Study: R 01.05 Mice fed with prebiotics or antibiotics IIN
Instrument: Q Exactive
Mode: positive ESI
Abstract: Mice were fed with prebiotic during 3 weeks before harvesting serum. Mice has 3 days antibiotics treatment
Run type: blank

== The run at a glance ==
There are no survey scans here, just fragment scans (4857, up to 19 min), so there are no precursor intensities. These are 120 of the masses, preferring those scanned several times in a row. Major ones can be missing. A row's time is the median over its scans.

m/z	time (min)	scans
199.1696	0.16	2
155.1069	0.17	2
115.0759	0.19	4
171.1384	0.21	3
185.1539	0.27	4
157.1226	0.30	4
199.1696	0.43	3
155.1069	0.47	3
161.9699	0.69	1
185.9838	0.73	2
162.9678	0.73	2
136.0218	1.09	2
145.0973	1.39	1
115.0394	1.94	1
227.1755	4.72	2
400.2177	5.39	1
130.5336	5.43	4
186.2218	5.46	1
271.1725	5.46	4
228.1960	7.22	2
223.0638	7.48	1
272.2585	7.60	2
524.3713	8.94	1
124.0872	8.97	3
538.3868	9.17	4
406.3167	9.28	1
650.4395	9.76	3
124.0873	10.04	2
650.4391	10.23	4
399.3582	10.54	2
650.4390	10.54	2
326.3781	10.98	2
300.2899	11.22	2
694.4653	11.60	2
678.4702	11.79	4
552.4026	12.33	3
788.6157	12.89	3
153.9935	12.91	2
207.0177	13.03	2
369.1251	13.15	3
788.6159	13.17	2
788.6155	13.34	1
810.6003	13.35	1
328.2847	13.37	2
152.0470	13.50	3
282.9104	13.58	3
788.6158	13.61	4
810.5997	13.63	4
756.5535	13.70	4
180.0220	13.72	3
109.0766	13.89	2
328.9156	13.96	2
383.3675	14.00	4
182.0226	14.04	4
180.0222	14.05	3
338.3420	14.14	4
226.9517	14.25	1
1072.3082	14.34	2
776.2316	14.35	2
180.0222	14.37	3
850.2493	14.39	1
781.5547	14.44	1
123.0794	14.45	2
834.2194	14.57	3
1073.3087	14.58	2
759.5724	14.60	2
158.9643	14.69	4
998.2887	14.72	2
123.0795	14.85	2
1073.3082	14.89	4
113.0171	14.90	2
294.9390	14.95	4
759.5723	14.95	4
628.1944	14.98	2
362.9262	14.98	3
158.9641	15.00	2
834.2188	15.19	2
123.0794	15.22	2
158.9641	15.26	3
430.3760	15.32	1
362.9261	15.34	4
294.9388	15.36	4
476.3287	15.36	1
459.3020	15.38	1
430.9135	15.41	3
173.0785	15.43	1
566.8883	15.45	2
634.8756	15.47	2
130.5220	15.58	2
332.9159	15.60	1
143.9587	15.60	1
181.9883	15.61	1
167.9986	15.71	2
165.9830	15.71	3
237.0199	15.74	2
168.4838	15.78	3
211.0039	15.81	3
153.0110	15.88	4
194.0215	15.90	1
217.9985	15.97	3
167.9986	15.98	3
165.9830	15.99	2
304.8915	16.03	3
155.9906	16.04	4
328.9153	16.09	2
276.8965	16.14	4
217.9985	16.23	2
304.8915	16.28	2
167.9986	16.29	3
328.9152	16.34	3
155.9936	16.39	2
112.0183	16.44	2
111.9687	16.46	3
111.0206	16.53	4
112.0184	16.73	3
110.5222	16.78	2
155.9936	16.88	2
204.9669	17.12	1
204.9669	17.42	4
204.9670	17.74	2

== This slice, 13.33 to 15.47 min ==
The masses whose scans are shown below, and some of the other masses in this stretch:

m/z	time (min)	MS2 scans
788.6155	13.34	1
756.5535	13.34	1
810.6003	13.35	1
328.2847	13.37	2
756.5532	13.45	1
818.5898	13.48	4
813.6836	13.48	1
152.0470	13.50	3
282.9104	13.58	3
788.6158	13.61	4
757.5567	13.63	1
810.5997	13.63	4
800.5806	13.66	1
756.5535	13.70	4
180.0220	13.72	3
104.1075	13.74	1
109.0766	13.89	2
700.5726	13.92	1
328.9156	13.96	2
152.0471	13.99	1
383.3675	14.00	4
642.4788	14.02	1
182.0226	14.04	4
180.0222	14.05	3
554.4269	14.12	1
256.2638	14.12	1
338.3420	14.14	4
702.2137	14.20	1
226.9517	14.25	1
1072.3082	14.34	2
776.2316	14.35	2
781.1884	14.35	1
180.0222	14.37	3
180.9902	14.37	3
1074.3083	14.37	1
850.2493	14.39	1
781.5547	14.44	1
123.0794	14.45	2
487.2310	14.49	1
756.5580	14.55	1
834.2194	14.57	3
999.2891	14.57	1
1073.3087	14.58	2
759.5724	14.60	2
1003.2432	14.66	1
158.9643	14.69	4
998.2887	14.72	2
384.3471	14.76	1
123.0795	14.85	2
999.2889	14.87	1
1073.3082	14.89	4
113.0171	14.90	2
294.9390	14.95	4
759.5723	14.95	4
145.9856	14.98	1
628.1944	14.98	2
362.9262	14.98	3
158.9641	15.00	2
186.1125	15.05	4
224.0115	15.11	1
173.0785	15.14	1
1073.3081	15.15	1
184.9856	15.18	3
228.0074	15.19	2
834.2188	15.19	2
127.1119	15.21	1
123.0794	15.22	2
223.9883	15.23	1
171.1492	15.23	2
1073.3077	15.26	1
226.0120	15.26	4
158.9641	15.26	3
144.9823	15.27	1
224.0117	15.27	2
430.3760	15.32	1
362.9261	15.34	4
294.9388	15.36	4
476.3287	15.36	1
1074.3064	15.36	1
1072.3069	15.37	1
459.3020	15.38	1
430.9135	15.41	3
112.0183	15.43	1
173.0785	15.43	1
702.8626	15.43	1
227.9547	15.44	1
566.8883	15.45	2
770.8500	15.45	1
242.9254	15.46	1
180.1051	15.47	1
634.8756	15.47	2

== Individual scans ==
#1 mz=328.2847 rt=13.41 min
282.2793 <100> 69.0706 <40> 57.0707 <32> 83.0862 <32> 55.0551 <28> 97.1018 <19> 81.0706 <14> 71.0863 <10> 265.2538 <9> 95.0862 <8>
Likely formula C19H37NO3 ([M+H]+, ion C19H38NO3+). Estimated probability 0.93.
Peaks: 55.0551 C4H7+ | 57.0707 C4H9+ | 69.0706 C5H9+ | 71.0863 C5H11+ | 81.0706 C6H9+ | 83.0862 C6H11+ | 95.0862 C7H11+ | 97.1018 C7H13+ | 265.2538 C18H33O+ (loss of CH5NO2) | 282.2793 C18H36NO+ (loss of CH2O2)

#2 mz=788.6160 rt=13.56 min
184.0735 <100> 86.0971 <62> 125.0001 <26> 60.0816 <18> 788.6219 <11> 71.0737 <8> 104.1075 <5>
Level 3: PC 36:1 | C44H86NO8P | [M+H]+.
Peaks: 60.0816 C3H10N+ | 86.0971 C5H12N+ | 104.1075 C5H14NO+ | 125.0001 C2H6O4P+ | 184.0735 C5H15NO4P+ | 788.6219 C44H87NO8P+ (precursor)

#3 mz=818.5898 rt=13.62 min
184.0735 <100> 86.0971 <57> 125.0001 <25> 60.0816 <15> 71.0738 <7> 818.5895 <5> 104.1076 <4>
A weak lead: PC 36:2;O2, C44H84NO10P, [M+H]+. Estimated probability 0.68.
Peaks: 60.0816 C3H10N+ | 86.0971 C5H12N+ | 104.1076 C5H14NO+ | 125.0001 C2H6O4P+ | 184.0735 C5H15NO4P+ | 818.5895 C44H85NO10P+ (precursor)

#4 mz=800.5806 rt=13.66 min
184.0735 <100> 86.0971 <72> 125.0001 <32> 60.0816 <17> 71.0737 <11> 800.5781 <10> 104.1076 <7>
Tentative composition C44H83NO9P+. Estimated probability 0.88. Likely class: Glycerophospholipids.
Peaks: 60.0816 C3H10N+ | 86.0971 C5H12N+ | 104.1076 C5H14NO+ | 125.0001 C2H6O4P+ | 184.0735 C5H15NO4P+ | 800.5781 C44H83NO9P+ (precursor)

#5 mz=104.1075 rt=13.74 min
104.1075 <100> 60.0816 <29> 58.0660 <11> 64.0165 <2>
Tentative composition C5H14NO+. Possibly formed in the source. Estimated probability 0.71.
Peaks: 58.0660 C3H8N+ (loss of C2H6O) | 60.0816 C3H10N+ (loss of C2H4O) | 104.1075 C5H14NO+ (precursor)

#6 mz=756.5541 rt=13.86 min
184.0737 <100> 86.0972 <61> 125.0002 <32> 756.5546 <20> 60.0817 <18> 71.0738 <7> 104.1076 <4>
phosphatidylcholine; PC 34:3; C42H78NO8P; [M+H]+.
Peaks: 60.0817 C3H10N+ | 86.0972 C5H12N+ | 104.1076 C5H14NO+ | 125.0002 C2H6O4P+ | 184.0737 C5H15NO4P+ | 756.5546 C42H79NO8P+ (precursor)

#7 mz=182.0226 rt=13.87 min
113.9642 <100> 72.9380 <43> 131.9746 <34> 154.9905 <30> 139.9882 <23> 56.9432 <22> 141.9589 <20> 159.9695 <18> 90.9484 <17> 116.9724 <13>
Likely inorganic or metal-containing ion. Estimated probability 0.80.

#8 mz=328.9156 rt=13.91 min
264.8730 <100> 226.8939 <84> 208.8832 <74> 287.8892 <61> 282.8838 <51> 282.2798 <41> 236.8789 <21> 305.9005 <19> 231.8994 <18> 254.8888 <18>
Likely inorganic or metal-containing ion. Estimated probability 0.80.

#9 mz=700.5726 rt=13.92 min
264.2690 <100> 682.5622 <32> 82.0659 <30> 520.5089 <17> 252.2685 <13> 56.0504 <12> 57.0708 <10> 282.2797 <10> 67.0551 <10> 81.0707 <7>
Fragments are those of a hexosylceramide. Mass fits HexCer 18:1;O2/16:0, C40H77NO8, as [M+H]+. Double-bond positions are not determined.
Peaks: 56.0504 C3H6N+ | 57.0708 C4H9+ | 67.0551 C5H7+ | 81.0707 C6H9+ | 82.0659 C5H8N+ | 264.2690 C18H34N+ | 282.2797 C18H36NO+ | 520.5089 C34H66NO2+ | 682.5622 C40H76NO7+ (loss of H2O)

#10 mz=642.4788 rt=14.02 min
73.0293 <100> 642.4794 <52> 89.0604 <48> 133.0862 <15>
Likely formula C32H64O11 ([M+NH4]+, ion C32H68NO11+). Estimated probability 0.97.
Chance of each structure for C32H64O11 [M+NH4]+: 0.05 CCCCCCCCCCCCCOCCOCCOCCOCCOCCOCCOCCOCCOCCOC=O (in silico) | 0.04 CCCCCCCCCCCCCC(=O)OCCOCCOCCOCCOCCOCCOCCOCCOCCO | 0.04 CCCCCCCCCCCCOCCOCCOCCOCCOCCOCCOCCOCCOCCOC(C)=O | 0.87 something else
Peaks: 73.0293 C3H5O2+ | 89.0604 C4H9O2+ | 133.0862 C6H13O3+ | 642.4794 C32H68NO11+ (precursor)

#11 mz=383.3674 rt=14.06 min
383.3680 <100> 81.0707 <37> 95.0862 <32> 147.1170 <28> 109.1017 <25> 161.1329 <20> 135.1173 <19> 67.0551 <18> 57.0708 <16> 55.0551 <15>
Ion formula C28H47+; adduct and structure open. Estimated probability 1.00.
Chance of each structure: 0.26 Campesterol, CC(C)C(C)CCC(C)C1CCC2C3CC=C4CC(O)CCC4(C)C3CCC12C as [M+H-H2O]+ | 0.04 6alpha-hydroxycampestanol, CC(C)C(C)CCC(C)C1CCC2C3CC(O)C4CC(O)CCC4(C)C3CCC12C as [M+H-2H2O]+ | 0.70 something else
Peaks: 55.0551 C4H7+ | 57.0708 C4H9+ | 67.0551 C5H7+ | 81.0707 C6H9+ | 95.0862 C7H11+ | 109.1017 C8H13+ | 135.1173 C10H15+ | 147.1170 C11H15+ | 161.1329 C12H17+ | 383.3680 C28H47+ (precursor)

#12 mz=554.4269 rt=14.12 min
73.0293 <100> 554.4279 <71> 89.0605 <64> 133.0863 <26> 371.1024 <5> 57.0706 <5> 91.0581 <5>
Likely formula C28H56O9 ([M+NH4]+, ion C28H60NO9+). Estimated probability 0.96.
Chance of each structure for C28H56O9 [M+NH4]+: 0.25 CCCCCCCCCCCCCC(=O)OCCOCCOCCOCCOCCOCCOCCO | 0.75 something else
Peaks: 57.0706 C4H9+ | 73.0293 C3H5O2+ | 89.0605 C4H9O2+ | 133.0863 C6H13O3+ | 554.4279 C28H60NO9+ (precursor)

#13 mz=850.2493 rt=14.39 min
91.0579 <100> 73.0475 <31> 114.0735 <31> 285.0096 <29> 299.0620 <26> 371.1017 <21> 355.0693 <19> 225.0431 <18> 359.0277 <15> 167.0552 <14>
Likely siloxane background ion. Estimated probability 0.95.

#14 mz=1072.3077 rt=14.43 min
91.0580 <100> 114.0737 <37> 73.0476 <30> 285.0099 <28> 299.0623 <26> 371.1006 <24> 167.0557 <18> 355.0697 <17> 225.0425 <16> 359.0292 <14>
Likely siloxane background ion. Estimated probability 0.95.

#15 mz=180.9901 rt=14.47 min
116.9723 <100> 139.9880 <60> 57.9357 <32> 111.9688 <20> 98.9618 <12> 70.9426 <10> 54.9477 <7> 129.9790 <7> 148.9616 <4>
Likely inorganic or metal-containing ion. Estimated probability 0.80.

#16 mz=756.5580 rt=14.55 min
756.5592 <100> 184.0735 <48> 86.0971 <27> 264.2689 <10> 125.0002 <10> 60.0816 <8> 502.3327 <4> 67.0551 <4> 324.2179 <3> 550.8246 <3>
[M+H]+ of PC 34:3, C42H78NO8P (rule-based lipid annotation). Sum composition; the individual chains are not resolved.
Peaks: 60.0816 C3H10N+ | 67.0551 C5H7+ | 86.0971 C5H12N+ | 125.0002 C2H6O4P+ | 184.0735 C5H15NO4P+ | 264.2689 C18H34N+ | 324.2179 C18H30NO4+ | 502.3327 C26H49NO6P+ | 756.5592 C42H79NO8P+ (precursor)

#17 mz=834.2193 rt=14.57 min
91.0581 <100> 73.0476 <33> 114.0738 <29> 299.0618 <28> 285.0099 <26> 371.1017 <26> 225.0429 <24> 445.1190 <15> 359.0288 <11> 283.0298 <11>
Likely siloxane background ion. Estimated probability 0.95.

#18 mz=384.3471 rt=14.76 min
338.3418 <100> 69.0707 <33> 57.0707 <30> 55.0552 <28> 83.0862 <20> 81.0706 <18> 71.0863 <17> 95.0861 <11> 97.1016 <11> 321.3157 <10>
Likely formula C23H45NO3 ([M+H]+, ion C23H46NO3+). Estimated probability 0.96.
Peaks: 55.0552 C4H7+ | 57.0707 C4H9+ | 69.0707 C5H9+ | 71.0863 C5H11+ | 81.0706 C6H9+ | 83.0862 C6H11+ | 95.0861 C7H11+ | 97.1016 C7H13+ | 321.3157 C22H41O+ (loss of CH5NO2) | 338.3418 C22H44NO+ (loss of CH2O2)

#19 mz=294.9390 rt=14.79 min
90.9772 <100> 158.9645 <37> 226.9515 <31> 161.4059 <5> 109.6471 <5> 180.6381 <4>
Likely salt cluster ion. Estimated probability 0.80.

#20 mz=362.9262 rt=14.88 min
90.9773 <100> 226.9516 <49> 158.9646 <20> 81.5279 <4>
Likely salt cluster ion. Estimated probability 0.80.

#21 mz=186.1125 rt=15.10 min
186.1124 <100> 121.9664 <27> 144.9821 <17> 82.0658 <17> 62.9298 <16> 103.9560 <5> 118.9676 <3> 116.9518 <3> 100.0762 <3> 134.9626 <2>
Likely inorganic or metal-containing ion. A better scan would help confirm this. Estimated probability 0.76.

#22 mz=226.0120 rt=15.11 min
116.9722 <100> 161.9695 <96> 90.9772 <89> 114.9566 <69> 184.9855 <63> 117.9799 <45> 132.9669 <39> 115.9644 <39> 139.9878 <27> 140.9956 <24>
Likely inorganic or metal-containing ion. Estimated probability 0.80.

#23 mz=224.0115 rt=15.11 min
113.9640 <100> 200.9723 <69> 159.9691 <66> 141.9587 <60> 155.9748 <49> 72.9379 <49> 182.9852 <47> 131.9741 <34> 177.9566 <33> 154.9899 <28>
Likely inorganic or metal-containing ion. Estimated probability 0.80.

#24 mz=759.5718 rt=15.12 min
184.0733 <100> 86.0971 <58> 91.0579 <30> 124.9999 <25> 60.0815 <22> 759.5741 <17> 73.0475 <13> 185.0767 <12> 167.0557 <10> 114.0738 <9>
Probably PC 34:2, C42H80NO8P, as [M+H]+. What was isolated is the M+1 isotope of that ion. Estimated probability 0.83.

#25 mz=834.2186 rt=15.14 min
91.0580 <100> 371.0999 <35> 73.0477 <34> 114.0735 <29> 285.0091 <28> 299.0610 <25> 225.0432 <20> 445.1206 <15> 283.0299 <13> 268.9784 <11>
Likely siloxane background ion. Estimated probability 0.95.

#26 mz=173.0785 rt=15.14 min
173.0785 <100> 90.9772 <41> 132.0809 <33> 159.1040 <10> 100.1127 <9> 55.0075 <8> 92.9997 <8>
Tentative composition C6H14NaO4+. This spectrum alone may not be enough to confirm it.

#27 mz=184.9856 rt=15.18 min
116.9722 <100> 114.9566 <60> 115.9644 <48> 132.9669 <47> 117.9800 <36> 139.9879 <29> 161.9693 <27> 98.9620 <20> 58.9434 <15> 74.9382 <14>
Likely inorganic or metal-containing ion. Estimated probability 0.80.

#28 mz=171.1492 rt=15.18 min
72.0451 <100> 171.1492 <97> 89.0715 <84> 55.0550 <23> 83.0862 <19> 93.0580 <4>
Likely formula C9H18N2O ([M+H]+, ion C9H19N2O+). Estimated probability 0.90.
Chance of each structure for C9H18N2O [M+H]+: 0.28 3-Cyclohexyl-1,1-dimethylurea, CN(C)C(=O)NC1CCCCC1 | 0.72 something else
Peaks: 55.0550 C4H7+ | 72.0451 C3H6NO+ (loss of C6H13N) | 83.0862 C6H11+ (loss of C3H8N2O) | 89.0715 C3H9N2O+ (loss of C6H10) | 171.1492 C9H19N2O+ (precursor)

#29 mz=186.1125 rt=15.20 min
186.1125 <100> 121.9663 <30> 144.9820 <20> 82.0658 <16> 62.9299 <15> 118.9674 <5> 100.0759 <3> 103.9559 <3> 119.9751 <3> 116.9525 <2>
Likely inorganic or metal-containing ion. A better scan would help confirm this. Estimated probability 0.77.

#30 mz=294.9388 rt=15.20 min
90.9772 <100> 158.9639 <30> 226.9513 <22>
Likely salt cluster ion. Estimated probability 0.80.

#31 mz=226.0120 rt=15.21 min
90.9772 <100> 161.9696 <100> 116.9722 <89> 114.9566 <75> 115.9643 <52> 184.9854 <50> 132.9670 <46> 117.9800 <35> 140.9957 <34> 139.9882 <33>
Likely inorganic or metal-containing ion. Estimated probability 0.80.

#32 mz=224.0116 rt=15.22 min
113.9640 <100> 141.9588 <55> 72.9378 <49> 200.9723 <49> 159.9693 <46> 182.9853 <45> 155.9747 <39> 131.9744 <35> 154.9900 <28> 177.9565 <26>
Likely inorganic or metal-containing ion. Estimated probability 0.80.

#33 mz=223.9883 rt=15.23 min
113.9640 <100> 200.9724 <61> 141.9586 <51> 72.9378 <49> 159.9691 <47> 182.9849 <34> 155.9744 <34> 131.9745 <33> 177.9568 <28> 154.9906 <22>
Likely inorganic or metal-containing ion. Estimated probability 0.80.

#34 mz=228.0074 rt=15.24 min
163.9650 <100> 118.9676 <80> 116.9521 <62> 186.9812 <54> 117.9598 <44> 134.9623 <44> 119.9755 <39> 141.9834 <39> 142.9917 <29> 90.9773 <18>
Likely inorganic or metal-containing ion. Estimated probability 0.80.

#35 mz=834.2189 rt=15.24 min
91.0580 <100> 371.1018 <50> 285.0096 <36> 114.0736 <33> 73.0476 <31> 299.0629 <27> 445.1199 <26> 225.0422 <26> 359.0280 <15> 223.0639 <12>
Likely siloxane background ion. Estimated probability 0.95.

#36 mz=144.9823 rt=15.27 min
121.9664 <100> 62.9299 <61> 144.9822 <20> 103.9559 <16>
Likely inorganic or metal-containing ion. A better scan would help confirm this. Estimated probability 0.78.

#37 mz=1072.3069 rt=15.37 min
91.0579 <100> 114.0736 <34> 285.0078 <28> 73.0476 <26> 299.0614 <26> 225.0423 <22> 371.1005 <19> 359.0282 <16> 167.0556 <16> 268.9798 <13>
Likely siloxane background ion. Estimated probability 0.95.

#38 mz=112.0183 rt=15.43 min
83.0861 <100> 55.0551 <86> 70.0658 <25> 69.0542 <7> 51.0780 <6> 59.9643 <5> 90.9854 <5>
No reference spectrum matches. No confident formula.

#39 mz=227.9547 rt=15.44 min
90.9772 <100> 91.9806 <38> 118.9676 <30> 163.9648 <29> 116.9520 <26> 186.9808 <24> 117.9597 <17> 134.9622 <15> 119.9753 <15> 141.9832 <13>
Likely inorganic or metal-containing ion. Estimated probability 0.80.

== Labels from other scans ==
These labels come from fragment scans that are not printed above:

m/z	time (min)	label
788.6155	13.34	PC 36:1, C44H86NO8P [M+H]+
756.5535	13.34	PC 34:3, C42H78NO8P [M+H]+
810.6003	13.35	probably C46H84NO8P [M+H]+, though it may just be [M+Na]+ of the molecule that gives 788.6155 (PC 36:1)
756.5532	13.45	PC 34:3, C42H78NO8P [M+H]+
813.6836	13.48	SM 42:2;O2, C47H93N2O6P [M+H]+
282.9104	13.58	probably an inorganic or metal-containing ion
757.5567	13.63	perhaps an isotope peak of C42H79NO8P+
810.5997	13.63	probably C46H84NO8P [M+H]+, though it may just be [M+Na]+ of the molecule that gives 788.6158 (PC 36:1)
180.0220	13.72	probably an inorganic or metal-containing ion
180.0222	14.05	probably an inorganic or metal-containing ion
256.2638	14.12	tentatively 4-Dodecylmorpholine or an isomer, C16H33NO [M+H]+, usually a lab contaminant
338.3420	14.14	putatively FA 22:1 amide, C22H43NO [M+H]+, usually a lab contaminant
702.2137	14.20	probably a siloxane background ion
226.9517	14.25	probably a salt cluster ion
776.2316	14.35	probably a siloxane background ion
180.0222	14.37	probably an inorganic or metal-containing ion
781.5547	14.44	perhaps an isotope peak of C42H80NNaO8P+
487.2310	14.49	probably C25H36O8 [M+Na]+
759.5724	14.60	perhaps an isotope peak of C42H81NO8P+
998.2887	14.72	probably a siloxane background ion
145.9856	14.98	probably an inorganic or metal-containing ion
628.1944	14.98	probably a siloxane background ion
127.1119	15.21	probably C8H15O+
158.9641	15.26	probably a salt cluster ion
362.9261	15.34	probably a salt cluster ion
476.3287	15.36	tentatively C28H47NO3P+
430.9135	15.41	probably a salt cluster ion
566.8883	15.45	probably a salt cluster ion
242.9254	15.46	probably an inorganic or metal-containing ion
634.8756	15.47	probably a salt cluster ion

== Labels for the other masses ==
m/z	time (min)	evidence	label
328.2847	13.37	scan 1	probably C19H37NO3 [M+H]+
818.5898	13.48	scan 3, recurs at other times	tentatively PC 36:2;O2, C44H84NO10P [M+H]+ (perhaps background, or a peak's tail)
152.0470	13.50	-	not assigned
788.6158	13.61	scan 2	PC 36:1, C44H86NO8P [M+H]+
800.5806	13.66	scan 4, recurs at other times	tentatively C44H83NO9P+ (perhaps background, or a peak's tail)
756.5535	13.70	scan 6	PC 34:3, C42H78NO8P [M+H]+
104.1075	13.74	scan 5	tentatively C5H14NO+
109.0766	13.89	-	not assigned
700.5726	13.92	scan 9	HexCer 18:1;O2/16:0, C40H77NO8 [M+H]+
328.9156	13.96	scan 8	probably an inorganic or metal-containing ion
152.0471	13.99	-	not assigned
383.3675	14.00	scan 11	C28H47+
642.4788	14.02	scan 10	probably C32H64O11 [M+NH4]+
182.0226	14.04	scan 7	probably an inorganic or metal-containing ion
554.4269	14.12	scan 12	probably C28H56O9 [M+NH4]+
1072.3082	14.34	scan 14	probably a siloxane background ion
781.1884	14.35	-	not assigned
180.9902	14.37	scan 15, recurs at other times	probably an inorganic or metal-containing ion (perhaps background, or a peak's tail)
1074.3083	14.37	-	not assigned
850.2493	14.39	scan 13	probably a siloxane background ion
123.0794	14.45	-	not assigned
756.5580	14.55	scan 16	PC 34:3, C42H78NO8P [M+H]+
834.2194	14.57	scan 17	probably a siloxane background ion
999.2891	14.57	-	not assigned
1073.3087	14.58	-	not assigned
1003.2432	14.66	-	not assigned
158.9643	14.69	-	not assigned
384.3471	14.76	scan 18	probably C23H45NO3 [M+H]+
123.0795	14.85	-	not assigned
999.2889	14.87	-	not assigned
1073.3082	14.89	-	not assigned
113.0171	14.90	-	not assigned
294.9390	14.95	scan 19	probably a salt cluster ion
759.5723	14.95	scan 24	perhaps an isotope peak of C42H81NO8P+
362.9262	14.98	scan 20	probably a salt cluster ion
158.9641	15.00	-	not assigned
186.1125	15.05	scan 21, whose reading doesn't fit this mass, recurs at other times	not assigned (perhaps background, or a peak's tail)
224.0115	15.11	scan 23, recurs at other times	probably an inorganic or metal-containing ion (perhaps background, or a peak's tail)
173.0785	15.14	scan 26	tentatively C6H14NaO4+
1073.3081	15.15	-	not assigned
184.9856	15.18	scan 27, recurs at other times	probably an inorganic or metal-containing ion (perhaps background, or a peak's tail)
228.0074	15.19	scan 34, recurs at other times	probably an inorganic or metal-containing ion (perhaps background, or a peak's tail)
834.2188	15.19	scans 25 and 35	probably a siloxane background ion
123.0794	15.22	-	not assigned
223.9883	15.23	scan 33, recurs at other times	probably an inorganic or metal-containing ion (perhaps background, or a peak's tail)
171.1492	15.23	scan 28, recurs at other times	probably C9H18N2O [M+H]+ (perhaps background, or a peak's tail)
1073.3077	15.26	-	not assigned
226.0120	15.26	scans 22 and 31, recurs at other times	probably an inorganic or metal-containing ion (perhaps background, or a peak's tail)
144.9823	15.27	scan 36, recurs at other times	probably an inorganic or metal-containing ion (perhaps background, or a peak's tail)
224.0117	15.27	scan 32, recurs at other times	probably an inorganic or metal-containing ion (perhaps background, or a peak's tail)
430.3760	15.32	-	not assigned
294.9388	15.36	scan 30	probably a salt cluster ion
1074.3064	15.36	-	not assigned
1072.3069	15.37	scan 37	probably a siloxane background ion
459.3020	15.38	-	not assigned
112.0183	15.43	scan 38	not assigned
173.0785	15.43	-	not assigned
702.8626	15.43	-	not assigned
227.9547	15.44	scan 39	probably an inorganic or metal-containing ion
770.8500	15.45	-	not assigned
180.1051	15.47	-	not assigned